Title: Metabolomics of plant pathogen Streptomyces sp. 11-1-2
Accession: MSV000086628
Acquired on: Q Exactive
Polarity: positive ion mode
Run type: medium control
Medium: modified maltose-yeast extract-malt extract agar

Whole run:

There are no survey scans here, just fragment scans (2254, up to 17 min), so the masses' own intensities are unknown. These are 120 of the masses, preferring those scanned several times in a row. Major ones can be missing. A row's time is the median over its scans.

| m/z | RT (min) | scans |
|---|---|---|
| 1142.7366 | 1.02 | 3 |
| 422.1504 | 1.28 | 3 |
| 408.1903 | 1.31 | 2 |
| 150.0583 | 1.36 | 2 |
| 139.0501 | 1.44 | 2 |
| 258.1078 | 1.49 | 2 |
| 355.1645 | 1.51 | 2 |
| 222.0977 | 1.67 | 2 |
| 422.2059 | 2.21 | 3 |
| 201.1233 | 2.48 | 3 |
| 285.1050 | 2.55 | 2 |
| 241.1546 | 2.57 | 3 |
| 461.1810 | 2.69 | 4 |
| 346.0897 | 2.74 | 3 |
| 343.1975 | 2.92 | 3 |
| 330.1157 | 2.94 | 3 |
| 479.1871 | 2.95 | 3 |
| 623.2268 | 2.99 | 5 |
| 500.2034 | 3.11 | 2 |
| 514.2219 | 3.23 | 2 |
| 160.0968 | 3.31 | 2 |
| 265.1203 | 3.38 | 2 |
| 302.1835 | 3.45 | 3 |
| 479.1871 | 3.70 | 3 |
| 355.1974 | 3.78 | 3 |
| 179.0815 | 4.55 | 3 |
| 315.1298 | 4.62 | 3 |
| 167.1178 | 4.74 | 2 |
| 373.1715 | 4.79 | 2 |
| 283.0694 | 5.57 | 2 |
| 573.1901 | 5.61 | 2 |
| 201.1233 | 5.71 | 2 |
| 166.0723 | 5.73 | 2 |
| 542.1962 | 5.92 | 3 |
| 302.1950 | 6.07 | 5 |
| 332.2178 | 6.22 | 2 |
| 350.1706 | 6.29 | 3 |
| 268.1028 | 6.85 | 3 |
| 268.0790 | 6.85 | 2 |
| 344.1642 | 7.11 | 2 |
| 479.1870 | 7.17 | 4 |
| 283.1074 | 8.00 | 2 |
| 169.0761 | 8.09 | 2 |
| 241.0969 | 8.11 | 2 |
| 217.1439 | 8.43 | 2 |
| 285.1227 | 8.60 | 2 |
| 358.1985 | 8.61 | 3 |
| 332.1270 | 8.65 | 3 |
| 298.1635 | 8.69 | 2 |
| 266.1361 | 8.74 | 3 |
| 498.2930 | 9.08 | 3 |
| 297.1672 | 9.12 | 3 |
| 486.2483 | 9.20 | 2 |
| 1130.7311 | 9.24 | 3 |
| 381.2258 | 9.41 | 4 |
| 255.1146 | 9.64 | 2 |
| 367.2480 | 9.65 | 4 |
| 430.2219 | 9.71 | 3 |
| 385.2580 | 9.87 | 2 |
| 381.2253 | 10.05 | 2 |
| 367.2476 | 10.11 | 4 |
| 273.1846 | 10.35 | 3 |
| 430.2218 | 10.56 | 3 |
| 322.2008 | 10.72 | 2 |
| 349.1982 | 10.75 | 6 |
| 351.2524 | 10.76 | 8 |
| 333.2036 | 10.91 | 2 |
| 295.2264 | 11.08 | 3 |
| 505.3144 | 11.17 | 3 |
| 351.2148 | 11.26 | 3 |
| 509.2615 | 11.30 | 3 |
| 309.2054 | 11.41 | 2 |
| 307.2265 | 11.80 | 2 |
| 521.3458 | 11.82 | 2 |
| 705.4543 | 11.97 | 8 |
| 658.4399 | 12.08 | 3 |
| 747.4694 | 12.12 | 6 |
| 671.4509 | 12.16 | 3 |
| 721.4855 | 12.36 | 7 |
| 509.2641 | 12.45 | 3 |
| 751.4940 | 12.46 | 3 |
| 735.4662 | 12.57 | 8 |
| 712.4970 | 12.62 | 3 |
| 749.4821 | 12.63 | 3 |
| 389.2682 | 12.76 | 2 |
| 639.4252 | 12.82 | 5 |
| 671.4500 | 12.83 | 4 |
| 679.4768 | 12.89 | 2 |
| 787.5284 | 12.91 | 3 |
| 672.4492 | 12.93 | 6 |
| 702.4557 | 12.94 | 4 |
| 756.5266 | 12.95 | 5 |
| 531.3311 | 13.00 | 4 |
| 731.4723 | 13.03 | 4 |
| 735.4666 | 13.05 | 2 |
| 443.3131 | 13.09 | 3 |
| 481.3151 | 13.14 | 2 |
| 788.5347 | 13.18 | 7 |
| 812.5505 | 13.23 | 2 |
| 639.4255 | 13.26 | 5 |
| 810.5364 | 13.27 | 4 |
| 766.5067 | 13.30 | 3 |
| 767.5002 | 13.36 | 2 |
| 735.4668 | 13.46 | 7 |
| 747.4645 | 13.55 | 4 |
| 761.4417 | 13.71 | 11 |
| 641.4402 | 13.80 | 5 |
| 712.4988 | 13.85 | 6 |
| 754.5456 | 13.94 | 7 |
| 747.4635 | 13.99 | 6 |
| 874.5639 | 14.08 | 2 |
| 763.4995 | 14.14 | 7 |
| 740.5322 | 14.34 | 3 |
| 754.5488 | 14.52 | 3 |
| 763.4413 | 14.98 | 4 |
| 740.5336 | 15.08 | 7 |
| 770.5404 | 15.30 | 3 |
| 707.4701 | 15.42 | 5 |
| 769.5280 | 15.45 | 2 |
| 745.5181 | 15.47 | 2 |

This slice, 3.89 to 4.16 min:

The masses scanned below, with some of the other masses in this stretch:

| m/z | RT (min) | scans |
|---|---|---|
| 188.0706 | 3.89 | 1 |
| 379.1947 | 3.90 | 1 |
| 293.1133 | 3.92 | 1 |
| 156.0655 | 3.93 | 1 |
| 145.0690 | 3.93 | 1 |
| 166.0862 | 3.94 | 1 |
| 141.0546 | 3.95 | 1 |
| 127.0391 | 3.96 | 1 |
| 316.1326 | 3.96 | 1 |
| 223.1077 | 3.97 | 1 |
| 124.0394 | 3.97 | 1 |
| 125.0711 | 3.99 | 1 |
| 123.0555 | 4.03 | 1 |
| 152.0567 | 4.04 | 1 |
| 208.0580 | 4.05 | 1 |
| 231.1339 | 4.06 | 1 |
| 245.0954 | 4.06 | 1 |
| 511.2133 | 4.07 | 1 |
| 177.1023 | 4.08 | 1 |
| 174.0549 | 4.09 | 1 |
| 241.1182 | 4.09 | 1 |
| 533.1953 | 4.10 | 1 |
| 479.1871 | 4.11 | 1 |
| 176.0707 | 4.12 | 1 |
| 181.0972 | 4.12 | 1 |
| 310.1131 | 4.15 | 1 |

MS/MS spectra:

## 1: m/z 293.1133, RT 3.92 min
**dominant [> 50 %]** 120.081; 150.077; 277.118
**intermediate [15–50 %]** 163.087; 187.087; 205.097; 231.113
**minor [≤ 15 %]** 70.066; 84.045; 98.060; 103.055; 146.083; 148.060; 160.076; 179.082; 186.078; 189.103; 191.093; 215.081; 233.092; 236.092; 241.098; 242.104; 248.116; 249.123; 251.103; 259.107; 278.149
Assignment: Precursor loses C2H2O to 251.103, CO2 to 249.123. Small ions: 150.077 C6H8N5+, 120.081 C8H10N+. Commonly read as 120.081 (phenylalanine immonium), though other structures fit.

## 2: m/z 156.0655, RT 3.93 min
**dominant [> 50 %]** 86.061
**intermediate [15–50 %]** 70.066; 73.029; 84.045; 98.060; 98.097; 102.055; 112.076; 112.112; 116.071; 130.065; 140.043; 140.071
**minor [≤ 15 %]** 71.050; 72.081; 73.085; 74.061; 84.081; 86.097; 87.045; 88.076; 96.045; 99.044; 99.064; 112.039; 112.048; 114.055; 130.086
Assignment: Composition C7H10NO3+; not identified further.
Peak formulas, by exact mass: m/z 70.066 C4H8N+ loss of C3H2O3 | m/z 71.050 C4H7O+ loss of C3H3NO2 | m/z 72.081 C4H10N+ loss of C3O3 | m/z 73.029 C3H5O2+ loss of C4H5NO | m/z 74.061 C3H8NO+ loss of C4H2O2 | m/z 84.045 C4H6NO+ loss of C3H4O2 | m/z 84.081 C5H10N+ loss of C2O3 | m/z 86.061 C4H8NO+ loss of C3H2O2 | m/z 87.045 C4H7O2+ loss of C3H3NO | m/z 96.045 C5H6NO+ loss of C2H4O2 | m/z 98.060 C5H8NO+ loss of C2H2O2 | m/z 99.044 C5H7O2+ loss of C2H3NO | m/z 102.055 C4H8NO2+ loss of C3H2O | m/z 112.039 C5H6NO2+ loss of C2H4O | m/z 112.076 C6H10NO+ loss of CO2 | m/z 114.055 C5H8NO2+ loss of C2H2O

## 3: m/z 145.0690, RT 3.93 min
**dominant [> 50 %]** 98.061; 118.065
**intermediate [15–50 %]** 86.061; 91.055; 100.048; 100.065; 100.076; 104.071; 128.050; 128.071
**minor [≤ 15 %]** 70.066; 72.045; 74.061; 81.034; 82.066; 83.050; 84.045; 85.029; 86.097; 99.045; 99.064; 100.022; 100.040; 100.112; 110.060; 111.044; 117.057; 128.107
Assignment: Precursor loses CH3NO to 100.048.

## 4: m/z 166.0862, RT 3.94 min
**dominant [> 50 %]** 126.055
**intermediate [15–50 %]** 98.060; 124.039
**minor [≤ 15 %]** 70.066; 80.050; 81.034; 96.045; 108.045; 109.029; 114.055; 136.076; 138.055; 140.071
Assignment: Composition C9H12NO2+; not identified further.
Peak formulas, by exact mass: m/z 80.050 C5H6N+ loss of C4H6O2 | m/z 81.034 C5H5O+ loss of C4H7NO | m/z 96.045 C5H6NO+ loss of C4H6O | m/z 98.060 C5H8NO+ loss of C4H4O | m/z 108.045 C6H6NO+ loss of C3H6O | m/z 124.039 C6H6NO2+ loss of C3H6 | m/z 126.055 C6H8NO2+ loss of C3H4

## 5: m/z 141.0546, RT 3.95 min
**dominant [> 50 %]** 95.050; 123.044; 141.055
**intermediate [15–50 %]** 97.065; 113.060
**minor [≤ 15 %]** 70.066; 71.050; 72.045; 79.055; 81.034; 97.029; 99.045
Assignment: Ion C7H9O3+, likely [M+H]+ of C7H8O3; structure open.
Peak formulas, by exact mass: m/z 71.050 C4H7O+ loss of C3H2O2 | m/z 79.055 C6H7+ loss of CH2O3 | m/z 81.034 C5H5O+ loss of C2H4O2 | m/z 95.050 C6H7O+ loss of CH2O2 | m/z 97.065 C6H9O+ loss of CO2 | m/z 113.060 C6H9O2+ loss of CO | m/z 123.044 C7H7O2+ loss of H2O | m/z 141.055 C7H9O3+ precursor

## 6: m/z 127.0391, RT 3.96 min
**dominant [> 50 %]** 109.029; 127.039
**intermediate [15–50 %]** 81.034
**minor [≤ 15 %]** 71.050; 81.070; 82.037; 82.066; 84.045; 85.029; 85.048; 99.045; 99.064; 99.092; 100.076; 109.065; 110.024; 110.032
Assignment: Best ion formula, uncertain: C6H7O3+. This ion alone may not settle the call.
Peak formulas, by exact mass: m/z 71.050 C4H7O+ loss of C2O2 | m/z 81.034 C5H5O+ loss of CH2O2 | m/z 85.029 C4H5O2+ loss of C2H2O | m/z 99.045 C5H7O2+ loss of CO | m/z 109.029 C6H5O2+ loss of H2O | m/z 127.039 C6H7O3+ precursor

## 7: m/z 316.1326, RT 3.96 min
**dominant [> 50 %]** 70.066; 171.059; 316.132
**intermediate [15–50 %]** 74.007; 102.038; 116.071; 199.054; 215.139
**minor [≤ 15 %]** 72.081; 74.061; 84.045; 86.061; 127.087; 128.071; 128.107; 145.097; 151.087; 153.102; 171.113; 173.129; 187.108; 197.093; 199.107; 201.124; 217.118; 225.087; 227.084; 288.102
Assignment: Best ion formula, uncertain: C13H22N3O4S+.
Peak formulas, by exact mass: m/z 70.066 C4H8N+ | m/z 72.081 C4H10N+ | m/z 74.007 C2H4NS+ | m/z 74.061 C3H8NO+ | m/z 102.038 C4H8NS+ | m/z 116.071 C5H10NO2+ | m/z 128.071 C6H10NO2+ | m/z 128.107 C7H14NO+ | m/z 151.087 C8H11N2O+ | m/z 171.059 C7H11N2OS+ | m/z 171.113 C8H15N2O2+ | m/z 173.129 C8H17N2O2+ | m/z 199.054 C8H11N2O2S+ | m/z 199.107 C9H15N2O3+ | m/z 201.124 C9H17N2O3+ | m/z 215.139 C10H19N2O3+ | m/z 227.084 C10H15N2O2S+ loss of C3H7NO2 | m/z 288.102 C11H18N3O4S+ loss of C2H4 | m/z 316.132 C13H22N3O4S+ precursor

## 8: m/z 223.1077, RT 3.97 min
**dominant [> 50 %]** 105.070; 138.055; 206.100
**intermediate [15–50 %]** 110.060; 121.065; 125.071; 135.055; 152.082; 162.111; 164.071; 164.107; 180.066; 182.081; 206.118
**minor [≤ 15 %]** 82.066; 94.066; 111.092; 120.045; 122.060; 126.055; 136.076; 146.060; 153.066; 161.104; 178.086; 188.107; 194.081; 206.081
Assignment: Best ion formula, uncertain: C11H15N2O3+.
Peak formulas, by exact mass: m/z 82.066 C5H8N+ | m/z 94.066 C6H8N+ | m/z 105.070 C8H9+ | m/z 110.060 C6H8NO+ | m/z 111.092 C6H11N2+ | m/z 120.045 C7H6NO+ | m/z 121.065 C8H9O+ | m/z 122.060 C7H8NO+ | m/z 125.071 C6H9N2O+ loss of C5H6O2 | m/z 126.055 C6H8NO2+ loss of C5H7NO | m/z 135.055 C7H7N2O+ loss of C4H8O2 | m/z 136.076 C8H10NO+ loss of C3H5NO2 | m/z 138.055 C7H8NO2+ loss of C4H7NO | m/z 146.060 C9H8NO+ loss of C2H7NO2 | m/z 153.066 C7H9N2O2+ loss of C4H6O | m/z 164.071 C9H10NO2+ loss of C2H5NO | m/z 164.107 C10H14NO+ loss of CHNO2 | m/z 178.086 C10H12NO2+ loss of CH3NO | m/z 180.066 C9H10NO3+ loss of C2H5N | m/z 182.081 C9H12NO3+ loss of C2H3N | m/z 194.081 C10H12NO3+ loss of CH3N | m/z 206.081 C11H12NO3+ loss of NH3

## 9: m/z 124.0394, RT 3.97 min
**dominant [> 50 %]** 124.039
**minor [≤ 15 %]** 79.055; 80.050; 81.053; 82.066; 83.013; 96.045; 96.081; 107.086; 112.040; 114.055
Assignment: Ion C6H6NO2+, likely [M+H]+ of C6H5NO2; structure open.
Peak formulas, by exact mass: m/z 80.050 C5H6N+ loss of CO2 | m/z 83.013 C4H3O2+ loss of C2H3N | m/z 96.045 C5H6NO+ loss of CO | m/z 124.039 C6H6NO2+ precursor

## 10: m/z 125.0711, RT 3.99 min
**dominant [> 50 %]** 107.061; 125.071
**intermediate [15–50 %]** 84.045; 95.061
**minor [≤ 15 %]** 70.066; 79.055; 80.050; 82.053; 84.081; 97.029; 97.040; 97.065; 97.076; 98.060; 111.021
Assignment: Composition C6H9N2O+; not identified further.
Peak formulas, by exact mass: m/z 70.066 C4H8N+ loss of C2HNO | m/z 80.050 C5H6N+ loss of CH3NO | m/z 84.045 C4H6NO+ loss of C2H3N | m/z 95.061 C5H7N2+ loss of CH2O | m/z 97.076 C5H9N2+ loss of CO | m/z 98.060 C5H8NO+ loss of HCN | m/z 107.061 C6H7N2+ loss of H2O | m/z 125.071 C6H9N2O+ precursor

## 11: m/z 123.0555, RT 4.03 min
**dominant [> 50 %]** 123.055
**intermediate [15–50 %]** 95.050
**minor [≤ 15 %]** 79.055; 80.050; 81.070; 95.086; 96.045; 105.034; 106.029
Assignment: Composition C6H7N2O+; not identified further.
Peak formulas, by exact mass: m/z 80.050 C5H6N+ loss of HNCO | m/z 96.045 C5H6NO+ loss of HCN | m/z 106.029 C6H4NO+ loss of NH3 | m/z 123.055 C6H7N2O+ precursor

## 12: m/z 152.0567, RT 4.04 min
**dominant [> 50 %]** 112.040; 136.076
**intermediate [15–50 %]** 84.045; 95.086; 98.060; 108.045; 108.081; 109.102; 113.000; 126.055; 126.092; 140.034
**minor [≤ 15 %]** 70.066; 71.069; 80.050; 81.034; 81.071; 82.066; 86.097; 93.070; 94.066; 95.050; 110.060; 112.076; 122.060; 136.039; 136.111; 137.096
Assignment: Best ion formula, uncertain: C5H6N5O+. The call may need more than this one scan. Some main peaks are unassigned, so the spectrum may be mixed.

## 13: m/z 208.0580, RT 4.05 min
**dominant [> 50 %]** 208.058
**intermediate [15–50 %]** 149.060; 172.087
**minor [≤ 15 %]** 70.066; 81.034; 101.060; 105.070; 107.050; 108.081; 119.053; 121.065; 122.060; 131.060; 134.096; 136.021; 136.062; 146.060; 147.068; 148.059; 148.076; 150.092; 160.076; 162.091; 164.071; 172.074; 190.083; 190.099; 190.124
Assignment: Best ion formula, uncertain: C8H11NNaO4+. This ion alone may not settle the call.

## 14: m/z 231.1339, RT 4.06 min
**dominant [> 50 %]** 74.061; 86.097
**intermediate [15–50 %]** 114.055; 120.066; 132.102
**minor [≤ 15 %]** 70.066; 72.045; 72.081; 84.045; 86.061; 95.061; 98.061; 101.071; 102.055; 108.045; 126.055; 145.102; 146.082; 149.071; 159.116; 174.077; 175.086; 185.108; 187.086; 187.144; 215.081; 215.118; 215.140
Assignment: Composition C10H19N2O4+; not identified further.
Peak formulas, by exact mass: m/z 72.045 C3H6NO+ | m/z 72.081 C4H10N+ | m/z 74.061 C3H8NO+ | m/z 86.097 C5H12N+ | m/z 98.061 C5H8NO+ | m/z 114.055 C5H8NO2+ | m/z 120.066 C4H10NO3+ | m/z 132.102 C6H14NO2+ loss of C4H5NO2 | m/z 174.077 C7H12NO4+ loss of C3H7N | m/z 187.144 C9H19N2O2+ loss of CO2

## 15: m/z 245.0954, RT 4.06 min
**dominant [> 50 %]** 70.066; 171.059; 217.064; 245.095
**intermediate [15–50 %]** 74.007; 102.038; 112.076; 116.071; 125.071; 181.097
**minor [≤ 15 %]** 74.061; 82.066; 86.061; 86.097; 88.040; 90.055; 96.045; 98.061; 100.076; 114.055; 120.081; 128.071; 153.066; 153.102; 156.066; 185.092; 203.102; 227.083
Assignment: Best ion formula, uncertain: C10H17N2O3S+. Class: Carboxylic acids and derivatives.
Peak formulas, by exact mass: m/z 70.066 C4H8N+ | m/z 74.007 C2H4NS+ | m/z 74.061 C3H8NO+ | m/z 82.066 C5H8N+ | m/z 86.061 C4H8NO+ | m/z 86.097 C5H12N+ | m/z 88.040 C3H6NO2+ | m/z 102.038 C4H8NS+ | m/z 112.076 C6H10NO+ | m/z 114.055 C5H8NO2+ | m/z 116.071 C5H10NO2+ | m/z 125.071 C6H9N2O+ | m/z 128.071 C6H10NO2+ | m/z 153.102 C8H13N2O+ loss of C2H4O2S | m/z 171.059 C7H11N2OS+ loss of C3H6O2 | m/z 181.097 C9H13N2O2+ loss of CH4OS | m/z 185.092 C8H13N2O3+ loss of C2H4S | m/z 217.064 C8H13N2O3S+ loss of C2H4 | m/z 245.095 C10H17N2O3S+ precursor

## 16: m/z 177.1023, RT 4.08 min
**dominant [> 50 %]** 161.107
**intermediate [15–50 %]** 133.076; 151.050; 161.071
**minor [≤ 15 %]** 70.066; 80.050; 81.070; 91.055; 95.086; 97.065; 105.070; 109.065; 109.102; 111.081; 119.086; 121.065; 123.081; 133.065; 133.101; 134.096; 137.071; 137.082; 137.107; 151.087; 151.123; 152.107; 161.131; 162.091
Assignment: Best ion formula, uncertain: C10H13N2O+.

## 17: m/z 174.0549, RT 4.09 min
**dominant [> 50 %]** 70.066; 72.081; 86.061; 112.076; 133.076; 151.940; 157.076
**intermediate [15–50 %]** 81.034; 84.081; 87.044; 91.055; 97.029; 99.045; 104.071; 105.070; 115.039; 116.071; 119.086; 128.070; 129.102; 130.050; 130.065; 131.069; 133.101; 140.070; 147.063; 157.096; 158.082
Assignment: Ion C10H8NO2+, likely [M+H]+ of C10H7NO2; structure open. Some main peaks are unassigned, so the spectrum may be mixed.

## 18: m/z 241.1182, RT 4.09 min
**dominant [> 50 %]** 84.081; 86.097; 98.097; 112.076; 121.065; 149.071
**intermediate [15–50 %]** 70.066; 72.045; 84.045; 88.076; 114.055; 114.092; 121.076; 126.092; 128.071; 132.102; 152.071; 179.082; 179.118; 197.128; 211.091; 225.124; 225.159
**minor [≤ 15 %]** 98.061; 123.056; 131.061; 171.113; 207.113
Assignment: Best ion formula, uncertain: C11H17N2O4+.
Peak formulas, by exact mass: m/z 70.066 C4H8N+ | m/z 72.045 C3H6NO+ | m/z 84.045 C4H6NO+ | m/z 84.081 C5H10N+ | m/z 86.097 C5H12N+ | m/z 88.076 C4H10NO+ | m/z 98.061 C5H8NO+ | m/z 98.097 C6H12N+ | m/z 112.076 C6H10NO+ | m/z 114.055 C5H8NO2+ | m/z 114.092 C6H12NO+ | m/z 121.065 C8H9O+ | m/z 121.076 C7H9N2+ | m/z 123.056 C6H7N2O+ | m/z 126.092 C7H12NO+ | m/z 128.071 C6H10NO2+ | m/z 131.061 C8H7N2+ | m/z 132.102 C6H14NO2+ | m/z 149.071 C8H9N2O+ loss of C3H8O3 | m/z 152.071 C8H10NO2+ loss of C3H7NO2 | m/z 171.113 C8H15N2O2+ loss of C3H2O2 | m/z 179.082 C9H11N2O2+ loss of C2H6O2 | m/z 179.118 C10H15N2O+ loss of CH2O3 | m/z 197.128 C10H17N2O2+ loss of CO2

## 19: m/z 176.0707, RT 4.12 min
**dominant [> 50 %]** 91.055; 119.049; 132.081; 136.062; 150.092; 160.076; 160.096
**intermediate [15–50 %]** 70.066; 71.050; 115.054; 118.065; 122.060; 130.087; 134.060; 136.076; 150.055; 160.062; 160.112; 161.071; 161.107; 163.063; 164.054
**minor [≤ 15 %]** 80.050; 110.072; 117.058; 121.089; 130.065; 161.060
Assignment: Ion C10H10NO2+, likely [M+H]+ of C10H9NO2; structure open.
Peak formulas, by exact mass: m/z 71.050 C4H7O+ | m/z 80.050 C5H6N+ loss of C5H4O2 | m/z 91.055 C7H7+ loss of C3H3NO2 | m/z 115.054 C9H7+ loss of CH3NO2 | m/z 117.058 C8H7N+• | m/z 118.065 C8H8N+ loss of C2H2O2 | m/z 119.049 C8H7O+ loss of C2H3NO | m/z 122.060 C7H8NO+ loss of C3H2O | m/z 130.065 C9H8N+ loss of CH2O2 | m/z 132.081 C9H10N+ loss of CO2 | m/z 134.060 C8H8NO+ loss of C2H2O | m/z 150.055 C8H8NO2+ loss of C2H2 | m/z 163.063 C9H9NO2+•

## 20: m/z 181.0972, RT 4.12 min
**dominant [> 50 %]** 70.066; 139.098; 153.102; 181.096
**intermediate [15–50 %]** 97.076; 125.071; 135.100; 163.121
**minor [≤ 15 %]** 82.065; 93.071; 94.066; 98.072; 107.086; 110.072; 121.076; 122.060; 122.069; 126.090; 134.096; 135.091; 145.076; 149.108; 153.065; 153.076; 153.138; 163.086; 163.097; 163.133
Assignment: Composition C9H13N2O2+; not identified further.
Peak formulas, by exact mass: m/z 70.066 C4H8N+ | m/z 93.071 C7H9+ loss of C2H4N2O2 | m/z 94.066 C6H8N+ loss of C3H5NO2 | m/z 97.076 C5H9N2+ loss of C4H4O2 | m/z 121.076 C7H9N2+ loss of C2H4O2 | m/z 122.060 C7H8NO+ loss of C2H5NO | m/z 125.071 C6H9N2O+ loss of C3H4O | m/z 135.091 C8H11N2+ loss of CH2O2 | m/z 153.102 C8H13N2O+ loss of CO | m/z 163.086 C9H11N2O+ loss of H2O | m/z 181.096 C9H13N2O2+ precursor

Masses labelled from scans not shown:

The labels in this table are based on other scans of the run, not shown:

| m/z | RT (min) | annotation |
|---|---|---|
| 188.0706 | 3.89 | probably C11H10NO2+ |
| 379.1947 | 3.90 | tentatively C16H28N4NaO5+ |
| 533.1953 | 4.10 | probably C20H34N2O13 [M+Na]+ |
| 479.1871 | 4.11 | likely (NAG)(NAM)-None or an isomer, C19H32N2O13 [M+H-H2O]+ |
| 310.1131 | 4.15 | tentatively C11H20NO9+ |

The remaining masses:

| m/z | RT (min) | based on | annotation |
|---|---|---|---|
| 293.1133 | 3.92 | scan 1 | not assigned |
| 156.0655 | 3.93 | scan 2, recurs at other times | C7H10NO3+ (perhaps background, or a peak's tail) |
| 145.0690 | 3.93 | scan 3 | not assigned |
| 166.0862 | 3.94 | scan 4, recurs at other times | C9H12NO2+ (perhaps background, or a peak's tail) |
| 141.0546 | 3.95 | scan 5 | probably C7H8O3 [M+H]+ |
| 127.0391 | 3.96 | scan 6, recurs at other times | tentatively C6H7O3+ (perhaps background, or a peak's tail) |
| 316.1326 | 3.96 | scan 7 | tentatively C13H22N3O4S+ |
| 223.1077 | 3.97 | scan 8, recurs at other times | tentatively C11H15N2O3+ (perhaps background, or a peak's tail) |
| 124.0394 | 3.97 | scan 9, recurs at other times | probably C6H5NO2 [M+H]+ (perhaps background, or a peak's tail) |
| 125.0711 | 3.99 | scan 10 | C6H9N2O+ |
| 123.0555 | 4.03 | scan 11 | C6H7N2O+ |
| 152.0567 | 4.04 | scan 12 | tentatively C5H6N5O+ (the spectrum may be mixed) |
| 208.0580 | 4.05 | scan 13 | tentatively C8H11NNaO4+ |
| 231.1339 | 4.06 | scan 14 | C10H19N2O4+ |
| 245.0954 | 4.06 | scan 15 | tentatively C10H17N2O3S+ |
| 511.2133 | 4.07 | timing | probably [M+H]+ of the molecule that gives 533.1953 (C20H34N2O13) |
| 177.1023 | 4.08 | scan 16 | tentatively C10H13N2O+ |
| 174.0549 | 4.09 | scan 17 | probably C10H7NO2 [M+H]+ (the spectrum may be mixed) |
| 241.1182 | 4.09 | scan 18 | tentatively C11H17N2O4+ |
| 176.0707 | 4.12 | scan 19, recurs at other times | probably C10H9NO2 [M+H]+ (perhaps background, or a peak's tail) |
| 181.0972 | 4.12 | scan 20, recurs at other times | C9H13N2O2+ (perhaps background, or a peak's tail) |

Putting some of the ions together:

- At 4.10 min, 2 masses probably come from one molecule, C20H34N2O13: 533.1953 [M+Na]+ and 511.2133 [M+H]+.